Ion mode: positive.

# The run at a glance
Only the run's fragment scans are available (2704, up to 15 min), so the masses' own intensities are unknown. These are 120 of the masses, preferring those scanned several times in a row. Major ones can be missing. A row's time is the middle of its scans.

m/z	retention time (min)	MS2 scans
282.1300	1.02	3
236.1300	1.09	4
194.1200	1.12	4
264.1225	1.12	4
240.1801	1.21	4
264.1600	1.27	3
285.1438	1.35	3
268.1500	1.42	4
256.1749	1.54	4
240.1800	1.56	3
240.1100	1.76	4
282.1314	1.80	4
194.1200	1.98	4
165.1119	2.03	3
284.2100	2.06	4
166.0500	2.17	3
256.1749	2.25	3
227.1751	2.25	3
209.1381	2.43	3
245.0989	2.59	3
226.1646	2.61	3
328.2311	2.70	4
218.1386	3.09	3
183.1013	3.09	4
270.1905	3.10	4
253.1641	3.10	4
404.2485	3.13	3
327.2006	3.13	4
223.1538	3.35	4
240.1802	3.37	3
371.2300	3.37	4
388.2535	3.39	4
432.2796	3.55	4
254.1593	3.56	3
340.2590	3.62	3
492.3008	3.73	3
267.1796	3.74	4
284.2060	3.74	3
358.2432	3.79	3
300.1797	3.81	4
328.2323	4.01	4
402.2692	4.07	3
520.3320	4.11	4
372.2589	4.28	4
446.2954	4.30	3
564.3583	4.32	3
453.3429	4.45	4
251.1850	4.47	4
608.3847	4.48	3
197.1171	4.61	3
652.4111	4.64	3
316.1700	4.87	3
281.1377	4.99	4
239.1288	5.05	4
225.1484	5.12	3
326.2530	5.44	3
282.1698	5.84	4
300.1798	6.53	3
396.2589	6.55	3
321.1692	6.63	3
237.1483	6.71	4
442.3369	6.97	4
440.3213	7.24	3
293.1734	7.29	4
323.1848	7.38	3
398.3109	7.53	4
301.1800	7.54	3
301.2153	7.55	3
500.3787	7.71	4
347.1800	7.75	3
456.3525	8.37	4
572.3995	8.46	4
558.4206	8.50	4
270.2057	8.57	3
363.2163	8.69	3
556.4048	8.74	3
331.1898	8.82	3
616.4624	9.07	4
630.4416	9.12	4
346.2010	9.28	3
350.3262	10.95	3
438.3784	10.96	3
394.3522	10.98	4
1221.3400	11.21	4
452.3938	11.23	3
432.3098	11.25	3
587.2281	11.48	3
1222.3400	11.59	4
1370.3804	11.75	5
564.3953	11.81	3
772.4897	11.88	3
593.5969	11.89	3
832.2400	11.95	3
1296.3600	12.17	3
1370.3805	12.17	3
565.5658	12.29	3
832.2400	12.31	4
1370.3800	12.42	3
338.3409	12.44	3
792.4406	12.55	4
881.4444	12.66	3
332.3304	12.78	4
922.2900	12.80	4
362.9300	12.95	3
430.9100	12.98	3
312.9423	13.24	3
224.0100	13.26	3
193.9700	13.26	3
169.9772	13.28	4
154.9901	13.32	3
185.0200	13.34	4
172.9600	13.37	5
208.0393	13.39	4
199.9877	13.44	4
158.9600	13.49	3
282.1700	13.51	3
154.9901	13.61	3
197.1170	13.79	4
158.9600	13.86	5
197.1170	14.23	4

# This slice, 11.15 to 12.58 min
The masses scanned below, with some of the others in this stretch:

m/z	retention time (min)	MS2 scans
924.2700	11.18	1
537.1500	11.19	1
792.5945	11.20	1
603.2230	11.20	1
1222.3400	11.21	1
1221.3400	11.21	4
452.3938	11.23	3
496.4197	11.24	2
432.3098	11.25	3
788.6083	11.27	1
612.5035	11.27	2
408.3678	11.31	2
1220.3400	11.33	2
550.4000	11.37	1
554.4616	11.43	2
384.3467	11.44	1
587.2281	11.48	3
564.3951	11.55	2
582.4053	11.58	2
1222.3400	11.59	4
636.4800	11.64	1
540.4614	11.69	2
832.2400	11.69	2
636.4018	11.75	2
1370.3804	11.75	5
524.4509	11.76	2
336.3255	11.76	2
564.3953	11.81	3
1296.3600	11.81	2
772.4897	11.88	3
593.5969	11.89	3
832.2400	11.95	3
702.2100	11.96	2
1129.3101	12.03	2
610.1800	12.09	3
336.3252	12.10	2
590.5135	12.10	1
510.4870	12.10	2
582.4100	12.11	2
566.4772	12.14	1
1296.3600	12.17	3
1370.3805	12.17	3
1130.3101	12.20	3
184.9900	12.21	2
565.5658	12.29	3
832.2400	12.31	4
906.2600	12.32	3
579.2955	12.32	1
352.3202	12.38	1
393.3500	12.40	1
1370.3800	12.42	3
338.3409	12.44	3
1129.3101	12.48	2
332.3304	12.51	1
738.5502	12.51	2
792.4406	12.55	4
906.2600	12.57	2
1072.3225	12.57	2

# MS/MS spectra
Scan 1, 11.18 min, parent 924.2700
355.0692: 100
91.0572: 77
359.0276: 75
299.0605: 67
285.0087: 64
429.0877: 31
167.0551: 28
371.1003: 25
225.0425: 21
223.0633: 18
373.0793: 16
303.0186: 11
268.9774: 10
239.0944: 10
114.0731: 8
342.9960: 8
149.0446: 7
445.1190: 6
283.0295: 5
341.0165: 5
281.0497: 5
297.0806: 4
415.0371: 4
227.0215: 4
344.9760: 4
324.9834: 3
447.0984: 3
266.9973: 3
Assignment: Reads as siloxane background ion. Confidence 0.95.

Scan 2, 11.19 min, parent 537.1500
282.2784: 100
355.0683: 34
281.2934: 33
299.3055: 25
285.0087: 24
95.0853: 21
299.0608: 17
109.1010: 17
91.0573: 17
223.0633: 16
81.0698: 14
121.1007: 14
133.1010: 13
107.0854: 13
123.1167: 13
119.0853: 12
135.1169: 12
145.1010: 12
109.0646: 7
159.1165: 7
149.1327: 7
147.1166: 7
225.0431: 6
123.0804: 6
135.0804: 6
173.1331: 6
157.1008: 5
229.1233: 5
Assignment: Reads as siloxane background ion. This scan alone may not settle the call. Confidence 0.93.

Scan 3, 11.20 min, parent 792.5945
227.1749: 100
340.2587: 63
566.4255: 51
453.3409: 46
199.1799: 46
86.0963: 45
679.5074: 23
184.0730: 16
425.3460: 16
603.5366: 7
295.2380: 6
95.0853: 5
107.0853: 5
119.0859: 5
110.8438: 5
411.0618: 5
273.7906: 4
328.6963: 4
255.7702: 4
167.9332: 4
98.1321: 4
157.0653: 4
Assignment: Best ion formula, uncertain: C42H78N7O7+. Confidence 0.61.
Candidates for C42H77N7O7 [M+H]+, with the chance of each: CC(C)CC1NC(=O)C(CC(C)C)NC(=O)C(CC(C)C)NC(=O)C(CC(C)C)NC(=O)C(CC(C)C)NC(=O)C(CC(C)C)NC(=O)C(CC(C)C)NC1=O (in silico) (14%); not listed (86%)
Fragment ions: 603.5366 C40H67N4+; 566.4255 C30H56N5O5+; 425.3460 C21H43N7O2+•; 340.2587 C18H34N3O3+; 295.2380 C17H31N2O2+; 227.1749 C12H23N2O2+; 199.1799 C11H23N2O+; 119.0859 C9H11+; 107.0853 C8H11+; 95.0853 C7H11+; 86.0963 C5H12N+

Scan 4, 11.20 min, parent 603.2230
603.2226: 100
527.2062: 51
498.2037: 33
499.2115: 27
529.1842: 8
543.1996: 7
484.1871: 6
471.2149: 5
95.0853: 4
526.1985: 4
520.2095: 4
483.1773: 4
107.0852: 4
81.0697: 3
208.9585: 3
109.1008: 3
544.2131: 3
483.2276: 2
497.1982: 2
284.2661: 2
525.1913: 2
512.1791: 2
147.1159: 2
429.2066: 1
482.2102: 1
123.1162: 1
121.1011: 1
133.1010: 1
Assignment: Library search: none. No confident formula. Small ions: 109.1008 C8H13+, 107.0852 C8H11+, 95.0853 C7H11+, 81.0697 C6H9+.

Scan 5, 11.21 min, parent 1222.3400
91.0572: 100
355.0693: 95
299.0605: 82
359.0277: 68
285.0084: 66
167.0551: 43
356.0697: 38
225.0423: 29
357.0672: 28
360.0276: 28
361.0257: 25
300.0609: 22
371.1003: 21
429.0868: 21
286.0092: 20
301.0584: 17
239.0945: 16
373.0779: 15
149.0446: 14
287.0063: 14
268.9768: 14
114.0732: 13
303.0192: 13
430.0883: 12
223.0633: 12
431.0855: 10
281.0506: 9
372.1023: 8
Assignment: Reads as siloxane background ion. Confidence 0.95.

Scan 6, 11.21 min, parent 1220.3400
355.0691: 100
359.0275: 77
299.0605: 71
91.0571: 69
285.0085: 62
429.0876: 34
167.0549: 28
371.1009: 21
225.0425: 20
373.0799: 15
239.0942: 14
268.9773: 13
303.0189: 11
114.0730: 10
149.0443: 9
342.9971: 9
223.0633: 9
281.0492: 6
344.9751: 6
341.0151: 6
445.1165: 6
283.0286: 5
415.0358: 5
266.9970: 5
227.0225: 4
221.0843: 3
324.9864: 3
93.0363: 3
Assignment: Reads as siloxane background ion. Confidence 0.95.

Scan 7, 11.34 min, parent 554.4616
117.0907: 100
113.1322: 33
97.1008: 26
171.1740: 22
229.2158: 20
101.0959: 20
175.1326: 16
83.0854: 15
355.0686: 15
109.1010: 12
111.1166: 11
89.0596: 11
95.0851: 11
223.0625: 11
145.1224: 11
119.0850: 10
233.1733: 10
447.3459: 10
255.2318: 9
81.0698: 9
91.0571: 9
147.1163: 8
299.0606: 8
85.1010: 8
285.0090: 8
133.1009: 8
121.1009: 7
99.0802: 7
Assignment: Likely formula C29H60O8 ([M+NH4]+, ion C29H64NO8+). Confidence 0.93.
Candidates for C29H60O8 [M+NH4]+, with the chance of each: CCCCCCCCOCC(C)OCC(C)OCC(C)OCC(C)OCC(C)OCC(C)OCC(C)O (in silico) (14%); not listed (86%)
Fragment ions: 255.2318 C16H31O2+; 233.1733 C12H25O4+; 229.2158 C14H29O2+; 175.1326 C9H19O3+; 171.1740 C11H23O+; 147.1163 C11H15+; 145.1224 C8H17O2+; 119.0850 C9H11+; 117.0907 C6H13O2+; 113.1322 C8H17+; 111.1166 C8H15+; 109.1010 C8H13+; 101.0959 C6H13O+; 99.0802 C6H11O+; 97.1008 C7H13+; 95.0851 C7H11+; 85.1010 C6H13+; 83.0854 C6H11+; 81.0698 C6H9+

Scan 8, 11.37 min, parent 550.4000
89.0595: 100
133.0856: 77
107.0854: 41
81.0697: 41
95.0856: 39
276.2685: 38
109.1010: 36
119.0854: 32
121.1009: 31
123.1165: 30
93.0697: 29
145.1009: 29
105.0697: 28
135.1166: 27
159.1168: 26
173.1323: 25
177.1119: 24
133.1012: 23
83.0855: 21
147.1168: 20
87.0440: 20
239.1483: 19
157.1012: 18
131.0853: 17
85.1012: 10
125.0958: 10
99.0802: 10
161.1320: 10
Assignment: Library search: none. No confident formula. Small ions: 173.1323 C13H17+, 161.1320 C12H17+, 157.1012 C12H13+, 147.1168 C11H15+, 135.1166 C10H15+, 131.0853 C10H11+, 125.0958 C8H13O+, 123.1165 C9H15+, 119.0854 C9H11+, 109.1010 C8H13+, 107.0854 C8H11+, 105.0697 C8H9+, 99.0802 C6H11O+, 95.0856 C7H11+, 93.0697 C7H9+, 89.0595 C4H9O2+, 87.0440 C4H7O2+, 85.1012 C6H13+, 83.0855 C6H11+, 81.0697 C6H9+.

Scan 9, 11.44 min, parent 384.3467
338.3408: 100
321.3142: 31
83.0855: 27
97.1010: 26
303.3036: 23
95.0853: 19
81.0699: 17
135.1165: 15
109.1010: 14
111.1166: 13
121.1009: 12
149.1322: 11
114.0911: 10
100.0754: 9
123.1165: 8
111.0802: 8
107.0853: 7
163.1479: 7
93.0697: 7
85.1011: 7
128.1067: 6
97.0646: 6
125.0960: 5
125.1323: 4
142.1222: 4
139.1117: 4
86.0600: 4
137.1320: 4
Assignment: Likely formula C23H45NO3 ([M+H]+, ion C23H46NO3+). Confidence 0.98.
Candidates for C23H45NO3 [M+H]+, with the chance of each: 23-amino-23-oxotricosanoic acid, NC(=O)CCCCCCCCCCCCCCCCCCCCCC(=O)O (14%); not listed (86%)
Fragment ions: 338.3408 C22H44NO+ (loss of CH2O2); 321.3142 C22H41O+ (loss of CH5NO2); 303.3036 C22H39+; 163.1479 C12H19+; 149.1322 C11H17+; 142.1222 C8H16NO+; 135.1165 C10H15+; 128.1067 C7H14NO+; 125.1323 C9H17+; 125.0960 C8H13O+; 123.1165 C9H15+; 114.0911 C6H12NO+; 111.1166 C8H15+; 111.0802 C7H11O+; 109.1010 C8H13+; 107.0853 C8H11+; 100.0754 C5H10NO+; 97.1010 C7H13+; 97.0646 C6H9O+; 95.0853 C7H11+; 93.0697 C7H9+; 85.1011 C6H13+; 83.0855 C6H11+; 81.0699 C6H9+

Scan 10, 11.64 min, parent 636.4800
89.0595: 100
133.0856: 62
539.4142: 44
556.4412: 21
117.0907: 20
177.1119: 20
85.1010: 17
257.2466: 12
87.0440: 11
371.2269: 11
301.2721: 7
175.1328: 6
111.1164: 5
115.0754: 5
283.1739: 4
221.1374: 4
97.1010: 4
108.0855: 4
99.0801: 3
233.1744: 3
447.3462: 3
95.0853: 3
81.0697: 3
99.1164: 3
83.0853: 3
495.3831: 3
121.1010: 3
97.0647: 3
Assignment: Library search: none. Tentative formulas, best first: C35H67NNaO7+, score 0.10. Small ions: 117.0907 C6H13O2+, 111.1164 C8H15+, 89.0595 C4H9O2+, 87.0440 C4H7O2+, 85.1010 C6H13+.

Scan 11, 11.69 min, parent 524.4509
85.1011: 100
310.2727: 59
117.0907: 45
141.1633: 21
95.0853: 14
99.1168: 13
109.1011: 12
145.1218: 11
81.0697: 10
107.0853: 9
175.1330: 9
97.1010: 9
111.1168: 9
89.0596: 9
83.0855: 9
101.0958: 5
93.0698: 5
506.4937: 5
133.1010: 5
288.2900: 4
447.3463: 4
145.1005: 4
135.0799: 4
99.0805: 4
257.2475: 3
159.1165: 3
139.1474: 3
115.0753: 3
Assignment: Likely formula C28H58O7 ([M+NH4]+, ion C28H62NO7+). Confidence 0.93.
Candidates for C28H58O7 [M+NH4]+, with the chance of each: CCCCCCCCCCOCC(C)OCC(C)OCC(C)OCC(C)OCC(C)OCC(C)O (in silico) (15%); not listed (85%)
Fragment ions: 288.2900 C17H38NO2+; 175.1330 C9H19O3+; 145.1218 C8H17O2+; 141.1633 C10H21+; 117.0907 C6H13O2+; 111.1168 C8H15+; 109.1011 C8H13+; 107.0853 C8H11+; 101.0958 C6H13O+; 99.1168 C7H15+; 97.1010 C7H13+; 95.0853 C7H11+; 93.0698 C7H9+; 85.1011 C6H13+; 83.0855 C6H11+; 81.0697 C6H9+

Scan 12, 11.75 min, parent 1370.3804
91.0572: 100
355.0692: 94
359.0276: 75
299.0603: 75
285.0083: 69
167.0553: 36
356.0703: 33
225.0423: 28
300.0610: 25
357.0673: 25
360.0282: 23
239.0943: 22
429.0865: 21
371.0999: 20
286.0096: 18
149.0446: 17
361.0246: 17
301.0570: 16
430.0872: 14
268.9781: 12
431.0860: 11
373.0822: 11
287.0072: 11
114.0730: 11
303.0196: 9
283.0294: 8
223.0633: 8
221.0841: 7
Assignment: Reads as siloxane background ion. Confidence 0.95.

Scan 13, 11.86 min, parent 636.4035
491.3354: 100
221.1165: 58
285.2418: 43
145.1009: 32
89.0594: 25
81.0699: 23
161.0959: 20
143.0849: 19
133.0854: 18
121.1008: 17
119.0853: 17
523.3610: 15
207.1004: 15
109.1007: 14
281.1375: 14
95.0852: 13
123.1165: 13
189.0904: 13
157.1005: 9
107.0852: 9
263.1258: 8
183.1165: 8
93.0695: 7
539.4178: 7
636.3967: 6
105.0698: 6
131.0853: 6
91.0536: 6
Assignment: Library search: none. Tentative formulas, best first: C35H59NO7P+, score 0.11. Small ions: 157.1005 C12H13+, 143.0849 C11H11+, 131.0853 C10H11+, 123.1165 C9H15+, 119.0853 C9H11+, 109.1007 C8H13+, 107.0852 C8H11+, 105.0698 C8H9+, 95.0852 C7H11+, 93.0695 C7H9+, 91.0536 C7H7+, 89.0594 C4H9O2+, 81.0699 C6H9+.

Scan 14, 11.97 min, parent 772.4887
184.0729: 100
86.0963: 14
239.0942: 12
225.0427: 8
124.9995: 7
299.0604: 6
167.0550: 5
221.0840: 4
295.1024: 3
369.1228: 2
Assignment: Level 3: PC 36:9 | C44H70NO8P | [M+H]+.
Fragment ions: 239.0942 C15H13NO2+•; 184.0729 C5H15NO4P+; 124.9995 C2H6O4P+; 86.0963 C5H12N+

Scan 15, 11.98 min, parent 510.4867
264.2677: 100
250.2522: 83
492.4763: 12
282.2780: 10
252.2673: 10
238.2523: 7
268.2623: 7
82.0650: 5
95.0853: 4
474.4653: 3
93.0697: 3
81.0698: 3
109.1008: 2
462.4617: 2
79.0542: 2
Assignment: [M+H]+ of Cer 32:1;O2, C32H63NO3 (rule-based lipid annotation).
Fragment ions: 492.4763 C32H62NO2+ (loss of H2O); 282.2780 C18H36NO+; 268.2623 C17H34NO+; 264.2677 C18H34N+; 252.2673 C17H34N+; 250.2522 C17H32N+; 238.2523 C16H32N+; 95.0853 C7H11+; 82.0650 C5H8N+

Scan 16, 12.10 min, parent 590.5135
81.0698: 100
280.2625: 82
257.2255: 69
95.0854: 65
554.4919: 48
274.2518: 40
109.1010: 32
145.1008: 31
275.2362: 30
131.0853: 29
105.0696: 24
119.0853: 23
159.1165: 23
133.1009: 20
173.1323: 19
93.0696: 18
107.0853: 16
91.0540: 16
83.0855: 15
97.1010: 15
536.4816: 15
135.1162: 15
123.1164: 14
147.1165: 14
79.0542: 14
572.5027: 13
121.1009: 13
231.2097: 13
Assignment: Ion formula C37H68NO4+; adduct and structure open. Confidence 0.98.
Fragment ions: 572.5027 C37H66NO3+ (loss of H2O); 554.4919 C37H64NO2+ (loss of 2 H2O); 536.4816 C37H62NO+ (loss of 3 H2O); 280.2625 C18H34NO+; 275.2362 C19H31O+; 274.2518 C19H32N+; 257.2255 C19H29+; 231.2097 C17H27+; 173.1323 C13H17+; 147.1165 C11H15+; 135.1162 C10H15+; 131.0853 C10H11+; 123.1164 C9H15+; 119.0853 C9H11+; 109.1010 C8H13+; 107.0853 C8H11+; 105.0696 C8H9+; 97.1010 C7H13+; 95.0854 C7H11+; 93.0696 C7H9+; 91.0540 C7H7+; 83.0855 C6H11+; 81.0698 C6H9+; 79.0542 C6H7+

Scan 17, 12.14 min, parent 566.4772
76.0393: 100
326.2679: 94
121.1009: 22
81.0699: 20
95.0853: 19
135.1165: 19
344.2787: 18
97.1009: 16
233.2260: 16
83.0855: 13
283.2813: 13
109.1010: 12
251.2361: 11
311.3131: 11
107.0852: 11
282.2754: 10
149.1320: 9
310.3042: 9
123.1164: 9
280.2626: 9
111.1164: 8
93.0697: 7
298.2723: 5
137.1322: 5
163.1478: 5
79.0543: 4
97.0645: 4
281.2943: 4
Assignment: Likely formula C34H63NO5 ([M+H]+, ion C34H64NO5+). Confidence 0.99.
Candidates for C34H63NO5 [M+H]+, with the chance of each: CC(C)CCCCCCCC=CCCC(=O)OC(CCCCCCCCCCCC(C)C)CC(=O)NCC(=O)O (19%); CCCCCC=CCCCCCCCC(=O)OC(CCCCCCCC)CCCCCCCC(=O)NCC(=O)O (6%); not listed (75%)
Fragment ions: 344.2787 C19H38NO4+; 326.2679 C19H36NO3+; 298.2723 C18H36NO2+; 280.2626 C18H34NO+; 251.2361 C17H31O+; 233.2260 C17H29+; 163.1478 C12H19+; 149.1320 C11H17+; 137.1322 C10H17+; 135.1165 C10H15+; 123.1164 C9H15+; 111.1164 C8H15+; 109.1010 C8H13+; 107.0852 C8H11+; 97.1009 C7H13+; 97.0645 C6H9O+; 95.0853 C7H11+; 93.0697 C7H9+; 83.0855 C6H11+; 81.0699 C6H9+; 79.0543 C6H7+; 76.0393 C2H6NO2+

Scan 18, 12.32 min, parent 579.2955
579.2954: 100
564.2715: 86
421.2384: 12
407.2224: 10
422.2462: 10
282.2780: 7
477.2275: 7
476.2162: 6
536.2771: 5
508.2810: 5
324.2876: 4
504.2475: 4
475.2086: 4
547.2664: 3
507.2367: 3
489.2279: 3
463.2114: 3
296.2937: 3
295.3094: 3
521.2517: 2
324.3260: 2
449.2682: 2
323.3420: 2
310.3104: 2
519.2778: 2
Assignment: Likely formula C35H38N4O4 ([M+H]+, ion C35H39N4O4+). Confidence 0.94. Likely class: Tetrapyrroles and derivatives.
Candidates for C35H38N4O4 [M+H]+, with the chance of each: CCC1=C(C)C2=NC1=CC1=C(C)C3=C(O)CC(=C4NC(=C(C)C5=NC(=C2)C(C(C)=O)=C5C)C(C)C4CCC(=O)OC)C3=N1 (13%); CCC(O)=C1C2=NC(=C1C)C=C1NC(=C3CC(=O)C4=C(C)C(=CC5=NC(=C2)C(C)=C5CC)N=C34)C(CCC(=O)OC)C1C (6%); not listed (81%)
Fragment ions: 579.2954 C35H39N4O4+ precursor; 564.2715 C34H36N4O4+•; 477.2275 C30H29N4O2+; 422.2462 C30H32NO+; 421.2384 C28H29N4+

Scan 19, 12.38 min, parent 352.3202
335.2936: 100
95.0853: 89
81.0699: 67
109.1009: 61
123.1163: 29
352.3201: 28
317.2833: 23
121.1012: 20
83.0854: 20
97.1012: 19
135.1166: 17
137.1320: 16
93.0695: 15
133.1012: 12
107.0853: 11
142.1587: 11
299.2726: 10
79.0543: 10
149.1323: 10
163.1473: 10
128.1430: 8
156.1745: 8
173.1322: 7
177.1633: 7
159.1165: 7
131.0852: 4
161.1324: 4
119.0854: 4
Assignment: Ion formula C22H42NO2+; adduct and structure open. Confidence 1.00.
Fragment ions: 352.3201 C22H42NO2+ precursor; 335.2936 C22H39O2+ (loss of NH3); 317.2833 C22H37O+ (loss of H2O + NH3); 299.2726 C22H35+ (loss of 2 H2O + NH3); 177.1633 C13H21+; 173.1322 C13H17+; 163.1473 C12H19+; 161.1324 C12H17+; 156.1745 C10H22N+; 149.1323 C11H17+; 137.1320 C10H17+; 135.1166 C10H15+; 131.0852 C10H11+; 123.1163 C9H15+; 109.1009 C8H13+; 107.0853 C8H11+; 97.1012 C7H13+; 95.0853 C7H11+; 93.0695 C7H9+; 83.0854 C6H11+; 81.0699 C6H9+; 79.0543 C6H7+

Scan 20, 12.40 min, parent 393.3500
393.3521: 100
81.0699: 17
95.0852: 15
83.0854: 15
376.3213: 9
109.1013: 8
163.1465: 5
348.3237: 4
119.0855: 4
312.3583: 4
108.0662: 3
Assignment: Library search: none. Tentative formulas, best first: C29H45+, score 0.63. Assuming C29H45+: assigned product ions: 119.0855 C9H11+, 109.1013 C8H13+, 95.0852 C7H11+, 83.0854 C6H11+, 81.0699 C6H9+.

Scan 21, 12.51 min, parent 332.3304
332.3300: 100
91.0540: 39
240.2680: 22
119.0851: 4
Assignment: [M]+ of C23H42N: Benzyl-dimethyl-tetradecylammonium, CCCCCCCCCCCCCC[N+](C)(C)Cc1ccccc1, or an isomer much like it. Confidence 0.99. Likely class: Benzene and substituted derivatives.
Fragment ions: 332.3300 C23H42N+ precursor; 240.2680 C16H34N+ (loss of C7H8); 119.0851 C9H11+; 91.0540 C7H7+

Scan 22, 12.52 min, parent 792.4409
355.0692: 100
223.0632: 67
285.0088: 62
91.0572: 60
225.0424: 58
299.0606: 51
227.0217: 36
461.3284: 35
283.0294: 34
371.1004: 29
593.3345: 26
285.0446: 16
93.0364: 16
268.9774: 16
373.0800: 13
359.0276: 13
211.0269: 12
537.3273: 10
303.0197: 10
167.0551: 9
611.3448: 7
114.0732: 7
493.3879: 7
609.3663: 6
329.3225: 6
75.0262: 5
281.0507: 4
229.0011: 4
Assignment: Reads as siloxane background ion. Confidence 0.95.

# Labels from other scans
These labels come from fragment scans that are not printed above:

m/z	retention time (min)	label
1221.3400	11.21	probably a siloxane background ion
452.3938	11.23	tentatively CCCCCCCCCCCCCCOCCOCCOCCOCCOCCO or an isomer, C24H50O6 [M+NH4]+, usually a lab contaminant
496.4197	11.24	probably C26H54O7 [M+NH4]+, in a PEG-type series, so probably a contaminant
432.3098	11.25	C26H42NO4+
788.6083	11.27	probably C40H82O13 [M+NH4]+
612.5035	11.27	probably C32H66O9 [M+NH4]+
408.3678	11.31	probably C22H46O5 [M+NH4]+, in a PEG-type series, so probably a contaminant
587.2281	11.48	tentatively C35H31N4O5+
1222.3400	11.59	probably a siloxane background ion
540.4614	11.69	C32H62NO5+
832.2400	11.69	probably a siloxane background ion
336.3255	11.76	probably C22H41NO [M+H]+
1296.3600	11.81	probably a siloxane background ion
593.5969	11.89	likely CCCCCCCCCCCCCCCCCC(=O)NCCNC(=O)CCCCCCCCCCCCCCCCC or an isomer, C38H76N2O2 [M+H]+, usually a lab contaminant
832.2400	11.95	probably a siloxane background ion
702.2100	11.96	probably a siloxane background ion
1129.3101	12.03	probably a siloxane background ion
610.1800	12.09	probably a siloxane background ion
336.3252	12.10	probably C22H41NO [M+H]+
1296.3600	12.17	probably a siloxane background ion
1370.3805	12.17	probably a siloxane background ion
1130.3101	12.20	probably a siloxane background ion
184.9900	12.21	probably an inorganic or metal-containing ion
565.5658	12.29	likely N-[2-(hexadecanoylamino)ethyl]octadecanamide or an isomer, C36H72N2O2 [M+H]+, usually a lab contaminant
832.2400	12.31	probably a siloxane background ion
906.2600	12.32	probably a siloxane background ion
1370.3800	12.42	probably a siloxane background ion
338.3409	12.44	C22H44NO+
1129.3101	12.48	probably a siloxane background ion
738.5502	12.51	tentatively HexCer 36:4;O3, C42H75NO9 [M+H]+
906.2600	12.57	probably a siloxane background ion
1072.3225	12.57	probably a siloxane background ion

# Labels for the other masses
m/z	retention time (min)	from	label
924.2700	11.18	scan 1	probably a siloxane background ion
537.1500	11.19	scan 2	probably a siloxane background ion
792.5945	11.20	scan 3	tentatively C42H78N7O7+
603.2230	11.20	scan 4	no label
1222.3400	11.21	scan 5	probably a siloxane background ion
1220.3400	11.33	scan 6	probably a siloxane background ion
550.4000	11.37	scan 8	no label
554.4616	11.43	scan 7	probably C29H60O8 [M+NH4]+, in a PEG-type series, so probably a contaminant
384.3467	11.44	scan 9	probably C23H45NO3 [M+H]+
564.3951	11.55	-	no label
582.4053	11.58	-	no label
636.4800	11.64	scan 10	no label
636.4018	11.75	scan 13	no label
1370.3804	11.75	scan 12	probably a siloxane background ion
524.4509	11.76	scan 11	probably C28H58O7 [M+NH4]+
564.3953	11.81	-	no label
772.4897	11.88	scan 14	PC 36:9, C44H70NO8P [M+H]+
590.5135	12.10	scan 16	C37H68NO4+
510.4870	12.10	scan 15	Cer 32:1;O2, C32H63NO3 [M+H]+
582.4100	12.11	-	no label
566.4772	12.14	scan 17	probably C34H63NO5 [M+H]+
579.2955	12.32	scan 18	probably C35H38N4O4 [M+H]+
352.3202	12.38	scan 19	C22H42NO2+
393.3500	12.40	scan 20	no label
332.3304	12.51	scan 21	Benzyl-dimethyl-tetradecylammonium or an isomer, C23H42N [M]+, usually a lab contaminant
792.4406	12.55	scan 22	probably a siloxane background ion